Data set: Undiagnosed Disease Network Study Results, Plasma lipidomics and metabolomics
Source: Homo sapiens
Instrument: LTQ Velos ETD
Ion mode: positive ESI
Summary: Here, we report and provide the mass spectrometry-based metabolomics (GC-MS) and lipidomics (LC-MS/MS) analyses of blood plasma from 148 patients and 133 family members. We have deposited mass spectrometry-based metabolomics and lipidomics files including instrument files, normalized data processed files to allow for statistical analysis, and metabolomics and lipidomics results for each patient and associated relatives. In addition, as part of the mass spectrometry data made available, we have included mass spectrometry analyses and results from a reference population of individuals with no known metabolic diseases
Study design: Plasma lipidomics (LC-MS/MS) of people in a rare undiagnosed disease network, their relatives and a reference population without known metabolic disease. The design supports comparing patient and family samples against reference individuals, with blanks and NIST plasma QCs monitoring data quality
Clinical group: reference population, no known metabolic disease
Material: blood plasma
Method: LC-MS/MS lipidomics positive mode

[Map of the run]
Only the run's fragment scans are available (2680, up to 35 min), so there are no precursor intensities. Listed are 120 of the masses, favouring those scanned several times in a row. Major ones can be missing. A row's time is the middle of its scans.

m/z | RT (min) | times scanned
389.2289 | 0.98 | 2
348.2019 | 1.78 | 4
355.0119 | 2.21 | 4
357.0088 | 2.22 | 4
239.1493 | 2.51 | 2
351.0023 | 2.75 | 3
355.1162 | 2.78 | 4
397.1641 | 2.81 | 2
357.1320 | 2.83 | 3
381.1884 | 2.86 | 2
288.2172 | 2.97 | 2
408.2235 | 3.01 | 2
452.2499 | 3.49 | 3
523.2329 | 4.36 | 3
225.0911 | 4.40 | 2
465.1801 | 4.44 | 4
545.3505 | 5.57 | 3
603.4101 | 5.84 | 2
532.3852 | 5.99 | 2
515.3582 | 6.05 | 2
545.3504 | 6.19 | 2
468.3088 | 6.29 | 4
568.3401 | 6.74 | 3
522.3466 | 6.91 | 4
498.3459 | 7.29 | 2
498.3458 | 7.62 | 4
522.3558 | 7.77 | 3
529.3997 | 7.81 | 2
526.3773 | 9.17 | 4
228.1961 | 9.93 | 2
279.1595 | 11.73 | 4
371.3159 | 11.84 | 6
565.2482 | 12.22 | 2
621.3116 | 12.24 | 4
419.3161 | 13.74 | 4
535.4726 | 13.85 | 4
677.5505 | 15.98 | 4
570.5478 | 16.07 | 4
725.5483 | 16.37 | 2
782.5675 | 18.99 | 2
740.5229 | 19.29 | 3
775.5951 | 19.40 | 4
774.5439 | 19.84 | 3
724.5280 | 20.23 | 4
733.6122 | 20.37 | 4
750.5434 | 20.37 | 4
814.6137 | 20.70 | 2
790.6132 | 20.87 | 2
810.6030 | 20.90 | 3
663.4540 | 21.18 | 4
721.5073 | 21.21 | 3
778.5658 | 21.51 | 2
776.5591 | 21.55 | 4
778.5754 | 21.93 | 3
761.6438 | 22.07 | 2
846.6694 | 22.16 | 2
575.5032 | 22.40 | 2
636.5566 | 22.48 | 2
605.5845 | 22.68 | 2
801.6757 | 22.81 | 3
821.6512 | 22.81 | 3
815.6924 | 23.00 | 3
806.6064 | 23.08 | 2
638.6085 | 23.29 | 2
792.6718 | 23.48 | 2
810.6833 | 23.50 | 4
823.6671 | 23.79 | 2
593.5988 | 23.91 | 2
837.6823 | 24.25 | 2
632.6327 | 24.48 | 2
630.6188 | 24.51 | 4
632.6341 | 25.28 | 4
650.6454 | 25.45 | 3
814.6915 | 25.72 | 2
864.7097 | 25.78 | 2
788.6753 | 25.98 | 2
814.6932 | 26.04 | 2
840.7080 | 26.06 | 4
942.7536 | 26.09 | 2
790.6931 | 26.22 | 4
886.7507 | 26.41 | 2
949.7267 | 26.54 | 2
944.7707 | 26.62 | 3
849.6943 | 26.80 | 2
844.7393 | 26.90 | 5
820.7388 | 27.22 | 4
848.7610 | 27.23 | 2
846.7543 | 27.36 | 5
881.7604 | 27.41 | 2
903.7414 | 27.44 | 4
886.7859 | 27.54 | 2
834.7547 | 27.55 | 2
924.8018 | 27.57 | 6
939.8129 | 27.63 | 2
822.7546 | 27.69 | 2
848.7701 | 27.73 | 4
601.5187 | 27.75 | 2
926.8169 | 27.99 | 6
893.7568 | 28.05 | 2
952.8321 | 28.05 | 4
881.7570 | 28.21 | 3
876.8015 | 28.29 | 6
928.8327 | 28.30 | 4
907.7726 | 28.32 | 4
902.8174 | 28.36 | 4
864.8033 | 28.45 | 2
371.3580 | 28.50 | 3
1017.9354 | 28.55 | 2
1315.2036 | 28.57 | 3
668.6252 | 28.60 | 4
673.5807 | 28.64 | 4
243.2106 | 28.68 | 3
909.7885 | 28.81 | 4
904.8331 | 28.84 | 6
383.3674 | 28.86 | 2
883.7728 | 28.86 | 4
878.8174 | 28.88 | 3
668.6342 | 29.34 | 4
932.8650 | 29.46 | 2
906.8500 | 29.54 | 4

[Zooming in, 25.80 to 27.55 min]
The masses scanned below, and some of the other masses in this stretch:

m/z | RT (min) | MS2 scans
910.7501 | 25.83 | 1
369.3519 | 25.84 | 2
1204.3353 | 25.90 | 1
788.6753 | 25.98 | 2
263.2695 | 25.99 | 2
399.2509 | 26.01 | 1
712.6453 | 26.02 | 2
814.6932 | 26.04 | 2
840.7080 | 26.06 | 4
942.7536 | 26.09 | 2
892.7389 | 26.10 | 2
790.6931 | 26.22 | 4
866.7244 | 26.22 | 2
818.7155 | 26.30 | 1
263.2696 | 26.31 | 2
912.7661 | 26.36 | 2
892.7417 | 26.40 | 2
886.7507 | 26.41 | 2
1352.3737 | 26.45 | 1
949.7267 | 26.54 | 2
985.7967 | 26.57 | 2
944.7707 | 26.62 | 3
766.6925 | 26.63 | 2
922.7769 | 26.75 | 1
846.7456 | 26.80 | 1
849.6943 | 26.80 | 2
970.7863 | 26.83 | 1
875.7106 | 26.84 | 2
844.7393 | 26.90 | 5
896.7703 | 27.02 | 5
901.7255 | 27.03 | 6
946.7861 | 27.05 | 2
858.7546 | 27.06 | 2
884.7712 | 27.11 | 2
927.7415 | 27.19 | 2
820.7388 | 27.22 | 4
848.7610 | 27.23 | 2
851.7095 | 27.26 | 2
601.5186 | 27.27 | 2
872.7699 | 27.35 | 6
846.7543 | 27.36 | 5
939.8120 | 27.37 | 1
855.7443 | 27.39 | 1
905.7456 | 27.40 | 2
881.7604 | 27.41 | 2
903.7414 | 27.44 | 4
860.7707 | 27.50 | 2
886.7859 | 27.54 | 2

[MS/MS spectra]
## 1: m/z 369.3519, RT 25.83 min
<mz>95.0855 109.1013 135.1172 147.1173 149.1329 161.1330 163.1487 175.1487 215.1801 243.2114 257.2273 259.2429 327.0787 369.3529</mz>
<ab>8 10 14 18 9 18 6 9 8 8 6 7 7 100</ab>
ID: The ion is C27H45+. Class: Steroids and steroid derivatives.
Peaks: 95.0855 C7H11+; 109.1013 C8H13+; 135.1172 C10H15+; 147.1173 C11H15+; 149.1329 C11H17+; 161.1330 C12H17+; 163.1487 C12H19+; 175.1487 C13H19+; 215.1801 C16H23+; 243.2114 C18H27+; 257.2273 C19H29+; 259.2429 C19H31+; 369.3529 C27H45+ precursor

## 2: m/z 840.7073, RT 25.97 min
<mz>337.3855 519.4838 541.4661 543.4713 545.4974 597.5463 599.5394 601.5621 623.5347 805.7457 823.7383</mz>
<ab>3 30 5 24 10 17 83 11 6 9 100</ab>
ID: Ion formula probably C53H94NO6+.

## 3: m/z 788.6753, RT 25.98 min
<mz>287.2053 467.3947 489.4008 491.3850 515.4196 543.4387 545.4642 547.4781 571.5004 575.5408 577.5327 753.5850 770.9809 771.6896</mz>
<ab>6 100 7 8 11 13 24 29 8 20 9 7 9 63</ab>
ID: Ion formula probably C49H90NO6+.

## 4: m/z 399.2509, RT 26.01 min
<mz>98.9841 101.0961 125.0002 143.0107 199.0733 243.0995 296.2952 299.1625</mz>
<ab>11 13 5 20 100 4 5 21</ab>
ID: Formula C18H39O7P, ion [M+H]+. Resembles Tri(butoxyethyl)phosphate (CCCCOCCOP(=O)(OCCOCCCC)OCCOCCCC) but not peak for peak; possibly an isomer.
Peaks: 98.9841 H4O4P+; 101.0961 C6H13O+; 125.0002 C2H6O4P+; 143.0107 C2H8O5P+; 199.0733 C6H16O5P+; 243.0995 C8H20O6P+; 299.1625 C12H28O6P+

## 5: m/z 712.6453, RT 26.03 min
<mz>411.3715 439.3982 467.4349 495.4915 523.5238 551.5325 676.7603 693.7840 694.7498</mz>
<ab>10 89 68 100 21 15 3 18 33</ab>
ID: The ion is C43H86NO6+. This scan alone may not settle the call.

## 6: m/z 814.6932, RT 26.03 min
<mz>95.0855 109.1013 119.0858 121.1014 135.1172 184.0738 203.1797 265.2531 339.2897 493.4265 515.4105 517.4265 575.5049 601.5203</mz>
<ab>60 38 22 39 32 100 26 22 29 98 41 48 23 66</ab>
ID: [M+NH4]+ of TG 48:5, C51H88O6 (rule-based lipid annotation).
Peaks: 95.0855 C7H11+; 109.1013 C8H13+; 119.0858 C9H11+; 121.1014 C9H13+; 135.1172 C10H15+; 203.1797 C15H23+; 265.2531 C18H33O+; 339.2897 C21H39O3+; 493.4265 C31H57O4+; 515.4105 C33H55O4+; 517.4265 C33H57O4+; 575.5049 C37H67O4+; 601.5203 C39H69O4+

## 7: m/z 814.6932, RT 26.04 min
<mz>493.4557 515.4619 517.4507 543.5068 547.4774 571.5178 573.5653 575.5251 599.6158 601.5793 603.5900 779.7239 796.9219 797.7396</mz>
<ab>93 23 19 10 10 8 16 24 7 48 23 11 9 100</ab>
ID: Ion formula probably C51H92NO6+. Much of the strong signal is not assigned to this ion.

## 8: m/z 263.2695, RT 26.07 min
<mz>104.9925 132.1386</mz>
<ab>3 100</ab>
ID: Ion formula probably C14H35N2O2+.
Peaks: 132.1386 C7H18NO+

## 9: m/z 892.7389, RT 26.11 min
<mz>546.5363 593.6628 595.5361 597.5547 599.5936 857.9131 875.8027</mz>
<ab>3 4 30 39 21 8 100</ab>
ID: Ion formula probably C57H98NO6+.

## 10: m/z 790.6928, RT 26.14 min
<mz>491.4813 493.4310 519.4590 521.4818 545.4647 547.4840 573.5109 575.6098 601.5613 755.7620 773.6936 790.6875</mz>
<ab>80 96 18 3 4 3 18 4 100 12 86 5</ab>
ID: Ion formula probably C49H92NO6+.

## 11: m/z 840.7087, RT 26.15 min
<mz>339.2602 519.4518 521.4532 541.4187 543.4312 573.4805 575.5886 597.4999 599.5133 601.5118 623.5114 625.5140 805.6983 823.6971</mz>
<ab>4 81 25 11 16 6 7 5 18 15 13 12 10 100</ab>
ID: Ion formula probably C53H94NO6+.

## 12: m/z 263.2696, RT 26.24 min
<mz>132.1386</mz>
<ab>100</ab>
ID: Ion formula probably C14H35N2O2+.
Peaks: 132.1386 C7H18NO+

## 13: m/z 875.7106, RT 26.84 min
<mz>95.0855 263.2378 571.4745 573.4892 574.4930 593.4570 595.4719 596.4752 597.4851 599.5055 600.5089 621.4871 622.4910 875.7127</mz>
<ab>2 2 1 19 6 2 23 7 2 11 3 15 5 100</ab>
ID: Ion formula probably C55H96NaO6+.
Peaks: 95.0855 C7H11+; 263.2378 C18H31O+; 571.4745 C37H63O4+; 573.4892 C37H65O4+; 597.4851 C37H66NaO4+; 599.5055 C39H67O4+; 875.7127 C55H96NaO6+ precursor

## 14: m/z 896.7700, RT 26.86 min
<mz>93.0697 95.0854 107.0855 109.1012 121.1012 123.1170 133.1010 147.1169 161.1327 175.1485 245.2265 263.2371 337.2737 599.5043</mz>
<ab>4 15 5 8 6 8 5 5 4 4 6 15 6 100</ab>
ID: Level 3: TG 54:6 | C57H98O6 | [M+NH4]+.
Peaks: 95.0854 C7H11+; 107.0855 C8H11+; 109.1012 C8H13+; 121.1012 C9H13+; 123.1170 C9H15+; 133.1010 C10H13+; 147.1169 C11H15+; 161.1327 C12H17+; 175.1485 C13H19+; 245.2265 C18H29+; 263.2371 C18H31O+; 337.2737 C21H37O3+; 599.5043 C39H67O4+

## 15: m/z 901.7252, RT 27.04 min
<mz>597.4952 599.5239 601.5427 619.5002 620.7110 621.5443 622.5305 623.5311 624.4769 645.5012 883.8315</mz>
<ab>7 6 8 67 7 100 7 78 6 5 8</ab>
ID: Appears at about the same time as scan 14, and together they fit one molecule, C57H98O6, as [M+NH4]+ there and [M+Na]+ here. The ion is then C57H98NaO6+.

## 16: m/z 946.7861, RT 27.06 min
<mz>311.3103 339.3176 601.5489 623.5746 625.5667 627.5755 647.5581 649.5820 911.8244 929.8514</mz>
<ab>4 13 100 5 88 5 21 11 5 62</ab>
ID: Ion formula probably C61H104NO6+. Much of the strong signal is not assigned to this ion.

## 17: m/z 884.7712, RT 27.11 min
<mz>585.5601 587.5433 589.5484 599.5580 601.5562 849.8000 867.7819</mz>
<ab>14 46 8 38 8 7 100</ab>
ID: Ion formula probably C56H102NO6+. This scan alone may not settle the call. Much of the strong signal is not assigned to this ion.

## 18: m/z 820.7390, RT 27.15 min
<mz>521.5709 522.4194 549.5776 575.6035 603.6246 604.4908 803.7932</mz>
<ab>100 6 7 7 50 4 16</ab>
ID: Ion formula probably C51H98NO6+.

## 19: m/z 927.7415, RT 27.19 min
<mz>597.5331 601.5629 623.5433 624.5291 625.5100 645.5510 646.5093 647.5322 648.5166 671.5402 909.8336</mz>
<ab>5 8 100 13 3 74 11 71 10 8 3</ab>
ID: The ion is C59H100NaO6+. This scan alone may not settle the call.

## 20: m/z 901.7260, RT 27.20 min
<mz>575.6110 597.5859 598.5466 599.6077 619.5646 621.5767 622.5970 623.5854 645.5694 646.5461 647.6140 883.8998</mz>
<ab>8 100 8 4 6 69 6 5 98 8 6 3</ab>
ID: This mass peaks at the same time as that of scan 14, and the two masses fit one molecule, C57H98O6, as [M+NH4]+ there and [M+Na]+ here. So this ion is probably C57H98NaO6+.

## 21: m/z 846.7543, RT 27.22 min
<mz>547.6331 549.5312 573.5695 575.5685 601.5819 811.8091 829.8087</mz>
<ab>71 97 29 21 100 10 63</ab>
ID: Ion formula probably C53H100NO6+. This scan alone may not settle the call.

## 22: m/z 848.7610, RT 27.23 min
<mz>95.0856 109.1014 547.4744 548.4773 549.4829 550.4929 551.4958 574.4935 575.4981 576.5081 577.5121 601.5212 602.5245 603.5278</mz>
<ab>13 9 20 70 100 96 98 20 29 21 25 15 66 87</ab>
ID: The ion is C53H100NO6+. What was isolated is the M+2 isotope of that ion.

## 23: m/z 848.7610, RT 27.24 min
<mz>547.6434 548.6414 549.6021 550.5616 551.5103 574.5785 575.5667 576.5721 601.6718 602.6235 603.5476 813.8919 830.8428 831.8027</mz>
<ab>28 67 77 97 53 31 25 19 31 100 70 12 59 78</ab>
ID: Ion formula probably C53H100NO6+. What was isolated is the M+2 isotope of that ion.

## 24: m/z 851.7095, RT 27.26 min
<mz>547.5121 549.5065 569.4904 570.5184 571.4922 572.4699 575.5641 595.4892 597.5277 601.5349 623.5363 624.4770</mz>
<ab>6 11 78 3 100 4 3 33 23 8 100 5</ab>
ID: C53H96NaO6+; most likely C53H96O6 as [M+Na]+. No structure assigned. This scan alone may not settle the call.
Peaks: 569.4904 C36H66NaO3+; 571.4922 C34H67O6+; 595.4892 C34H68NaO6+; 601.5349 C41H70NaO+; 623.5363 C40H72NaO3+

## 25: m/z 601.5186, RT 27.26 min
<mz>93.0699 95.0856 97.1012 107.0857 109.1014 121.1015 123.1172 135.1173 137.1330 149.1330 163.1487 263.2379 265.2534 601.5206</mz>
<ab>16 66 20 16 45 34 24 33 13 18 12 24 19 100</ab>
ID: C39H69O4+; most likely C39H70O5 as [M+H-H2O]+. No structure assigned.
Peaks: 93.0699 C7H9+; 95.0856 C7H11+; 97.1012 C7H13+; 107.0857 C8H11+; 109.1014 C8H13+; 121.1015 C9H13+; 123.1172 C9H15+; 135.1173 C10H15+; 137.1330 C10H17+; 149.1330 C11H17+; 163.1487 C12H19+; 263.2379 C18H31O+; 265.2534 C18H33O+; 601.5206 C39H69O4+ precursor

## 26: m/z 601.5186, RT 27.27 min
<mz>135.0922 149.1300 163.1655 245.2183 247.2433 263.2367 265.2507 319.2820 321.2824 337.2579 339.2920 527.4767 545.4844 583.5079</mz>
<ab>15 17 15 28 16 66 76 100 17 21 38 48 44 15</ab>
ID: Ion formula probably C39H69O4+.

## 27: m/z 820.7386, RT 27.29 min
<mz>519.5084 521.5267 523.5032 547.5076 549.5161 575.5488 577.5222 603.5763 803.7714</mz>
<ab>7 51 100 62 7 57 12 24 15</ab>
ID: Ion formula probably C51H98NO6+.

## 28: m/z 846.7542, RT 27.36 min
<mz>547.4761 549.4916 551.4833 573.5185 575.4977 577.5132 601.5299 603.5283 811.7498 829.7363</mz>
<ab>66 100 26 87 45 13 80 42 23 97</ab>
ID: The ion is C53H100NO6+. This scan alone may not settle the call.

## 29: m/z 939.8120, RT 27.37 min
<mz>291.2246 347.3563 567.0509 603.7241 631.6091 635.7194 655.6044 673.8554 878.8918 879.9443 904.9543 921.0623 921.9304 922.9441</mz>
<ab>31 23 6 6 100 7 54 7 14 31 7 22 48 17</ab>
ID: Ion formula probably C59H107N2O6+. Another ion of the same compound would help confirm this.

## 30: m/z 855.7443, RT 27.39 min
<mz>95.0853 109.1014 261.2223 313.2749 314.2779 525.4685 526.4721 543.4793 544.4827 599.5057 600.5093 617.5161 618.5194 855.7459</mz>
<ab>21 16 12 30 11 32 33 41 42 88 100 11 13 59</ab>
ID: The ion is C55H99O6+.
Peaks: 95.0853 C7H11+; 109.1014 C8H13+; 261.2223 C18H29O+; 313.2749 C19H37O3+; 525.4685 C36H61O2+; 543.4793 C36H63O3+; 599.5057 C39H67O4+; 617.5161 C39H69O5+; 855.7459 C55H99O6+ precursor

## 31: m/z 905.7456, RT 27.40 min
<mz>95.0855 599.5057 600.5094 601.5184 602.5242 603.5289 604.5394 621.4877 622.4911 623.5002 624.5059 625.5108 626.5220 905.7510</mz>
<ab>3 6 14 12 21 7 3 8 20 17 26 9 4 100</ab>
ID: Ion formula probably C57H100NaO6+. What was isolated is the M+2 isotope of that ion.

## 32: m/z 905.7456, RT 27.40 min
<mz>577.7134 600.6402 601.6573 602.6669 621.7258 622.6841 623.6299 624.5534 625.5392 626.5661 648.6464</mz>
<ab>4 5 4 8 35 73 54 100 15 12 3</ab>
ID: Ion formula probably C57H100NaO6+. What was isolated is the M+2 isotope of that ion.

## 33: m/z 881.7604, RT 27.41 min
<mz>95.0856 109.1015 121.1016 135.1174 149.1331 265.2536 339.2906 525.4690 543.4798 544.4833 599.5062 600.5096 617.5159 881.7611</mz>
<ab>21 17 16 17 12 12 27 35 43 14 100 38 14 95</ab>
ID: C57H101O6+; most likely C57H100O6 as [M+H]+. No structure assigned. Class: Glycerolipids.
Peaks: 95.0856 C7H11+; 109.1015 C8H13+; 121.1016 C9H13+; 135.1174 C10H15+; 149.1331 C11H17+; 265.2536 C18H33O+; 339.2906 C21H39O3+; 525.4690 C36H61O2+; 543.4798 C36H63O3+; 599.5062 C39H67O4+; 617.5159 C39H69O5+; 881.7611 C57H101O6+ precursor

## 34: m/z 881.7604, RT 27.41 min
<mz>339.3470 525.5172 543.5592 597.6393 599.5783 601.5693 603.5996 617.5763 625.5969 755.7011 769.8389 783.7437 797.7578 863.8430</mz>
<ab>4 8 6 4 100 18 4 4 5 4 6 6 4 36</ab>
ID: Ion formula probably C57H101O6+.
Peaks: 599.5783 C41H75O2+; 601.5693 C44H73+

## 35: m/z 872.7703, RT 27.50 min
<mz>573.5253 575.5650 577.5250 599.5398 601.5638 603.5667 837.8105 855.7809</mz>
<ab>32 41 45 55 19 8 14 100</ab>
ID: Ion formula probably C55H102NO6+.

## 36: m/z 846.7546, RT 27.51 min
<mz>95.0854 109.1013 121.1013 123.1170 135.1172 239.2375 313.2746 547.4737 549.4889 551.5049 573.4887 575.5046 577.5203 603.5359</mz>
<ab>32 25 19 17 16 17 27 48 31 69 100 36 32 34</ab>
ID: triacylglycerol; TG 50:3; C53H96O6; [M+NH4]+.
Peaks: 95.0854 C7H11+; 109.1013 C8H13+; 121.1013 C9H13+; 123.1170 C9H15+; 135.1172 C10H15+; 239.2375 C16H31O+; 313.2746 C19H37O3+; 547.4737 C35H63O4+; 549.4889 C35H65O4+; 551.5049 C35H67O4+; 573.4887 C37H65O4+; 575.5046 C37H67O4+; 577.5203 C37H69O4+; 603.5359 C39H71O4+

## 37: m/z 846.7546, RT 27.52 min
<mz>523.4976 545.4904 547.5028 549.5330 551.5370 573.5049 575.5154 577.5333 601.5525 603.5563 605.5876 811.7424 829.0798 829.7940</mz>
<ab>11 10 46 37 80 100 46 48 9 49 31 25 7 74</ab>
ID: Ion formula probably C53H100NO6+.

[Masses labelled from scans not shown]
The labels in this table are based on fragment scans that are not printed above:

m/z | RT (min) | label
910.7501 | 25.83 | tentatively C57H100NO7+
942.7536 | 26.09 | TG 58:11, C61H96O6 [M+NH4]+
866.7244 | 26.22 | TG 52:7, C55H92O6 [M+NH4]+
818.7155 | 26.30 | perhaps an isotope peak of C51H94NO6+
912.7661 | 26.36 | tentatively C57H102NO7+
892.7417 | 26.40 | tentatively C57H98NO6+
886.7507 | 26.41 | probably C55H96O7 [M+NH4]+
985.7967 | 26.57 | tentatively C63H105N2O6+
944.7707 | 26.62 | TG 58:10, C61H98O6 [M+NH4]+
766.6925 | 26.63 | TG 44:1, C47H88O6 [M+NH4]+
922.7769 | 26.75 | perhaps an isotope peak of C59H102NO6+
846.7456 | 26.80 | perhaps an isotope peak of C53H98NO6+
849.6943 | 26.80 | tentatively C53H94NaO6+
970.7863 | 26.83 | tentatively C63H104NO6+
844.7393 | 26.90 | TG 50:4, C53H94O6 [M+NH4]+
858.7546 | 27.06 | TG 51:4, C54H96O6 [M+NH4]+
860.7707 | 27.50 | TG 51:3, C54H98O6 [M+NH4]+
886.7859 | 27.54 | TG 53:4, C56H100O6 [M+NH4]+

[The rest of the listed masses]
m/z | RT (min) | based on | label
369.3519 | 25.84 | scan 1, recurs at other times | C27H45+ (perhaps background, or a peak's tail)
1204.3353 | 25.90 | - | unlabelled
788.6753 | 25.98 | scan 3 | tentatively C49H90NO6+
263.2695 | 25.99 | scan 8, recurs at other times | tentatively C14H35N2O2+ (perhaps background, or a peak's tail)
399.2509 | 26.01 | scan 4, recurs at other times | tentatively Tri(butoxyethyl)phosphate or an isomer, C18H39O7P [M+H]+, usually a lab contaminant (perhaps background, or a peak's tail)
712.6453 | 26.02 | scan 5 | probably C43H86NO6+
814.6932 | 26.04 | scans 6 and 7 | TG 48:5, C51H88O6 [M+NH4]+
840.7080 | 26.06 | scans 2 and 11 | tentatively C53H94NO6+
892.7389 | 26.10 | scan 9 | tentatively C57H98NO6+
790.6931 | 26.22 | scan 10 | tentatively C49H92NO6+
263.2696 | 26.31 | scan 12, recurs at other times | tentatively C14H35N2O2+ (perhaps background, or a peak's tail)
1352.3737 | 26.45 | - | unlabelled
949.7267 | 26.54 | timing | probably [M+Na]+ of the molecule that gives 944.7707 (TG 58:10)
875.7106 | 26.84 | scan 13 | tentatively C55H96NaO6+
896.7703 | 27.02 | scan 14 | TG 54:6, C57H98O6 [M+NH4]+
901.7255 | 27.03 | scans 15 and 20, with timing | probably [M+Na]+ of the molecule that gives 896.7703 (TG 54:6)
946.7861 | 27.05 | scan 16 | tentatively C61H104NO6+ (the spectrum may be mixed)
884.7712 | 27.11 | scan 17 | tentatively C56H102NO6+ (the spectrum may be mixed)
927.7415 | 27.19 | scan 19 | probably C59H100NaO6+
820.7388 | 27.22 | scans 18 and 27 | tentatively C51H98NO6+
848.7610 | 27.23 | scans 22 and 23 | perhaps an isotope peak of C53H100NO6+
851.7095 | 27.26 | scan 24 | probably C53H96O6 [M+Na]+
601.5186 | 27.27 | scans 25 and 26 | probably C39H70O5 [M+H-H2O]+
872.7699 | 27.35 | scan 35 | tentatively C55H102NO6+
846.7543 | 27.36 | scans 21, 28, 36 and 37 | TG 50:3, C53H96O6 [M+NH4]+
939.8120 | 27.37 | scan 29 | tentatively C59H107N2O6+
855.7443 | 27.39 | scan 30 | C55H99O6+
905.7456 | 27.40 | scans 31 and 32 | perhaps an isotope peak of C57H100NaO6+
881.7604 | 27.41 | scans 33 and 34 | probably C57H100O6 [M+H]+
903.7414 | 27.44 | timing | probably [M+Na]+ of the molecule that gives 881.7604 (C57H100O6)

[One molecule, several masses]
- At 26.62 min, 2 masses probably come from one molecule, TG 58:10 (C61H98O6): 944.7707 [M+NH4]+ and 949.7267 [M+Na]+.
- At 27.02 min, 2 masses probably come from one molecule, TG 54:6 (C57H98O6): 896.7703 [M+NH4]+ and 901.7255 [M+Na]+.
- At 27.41 min, 2 masses probably come from one molecule, C57H100O6: 881.7604 [M+H]+ and 903.7414 [M+Na]+.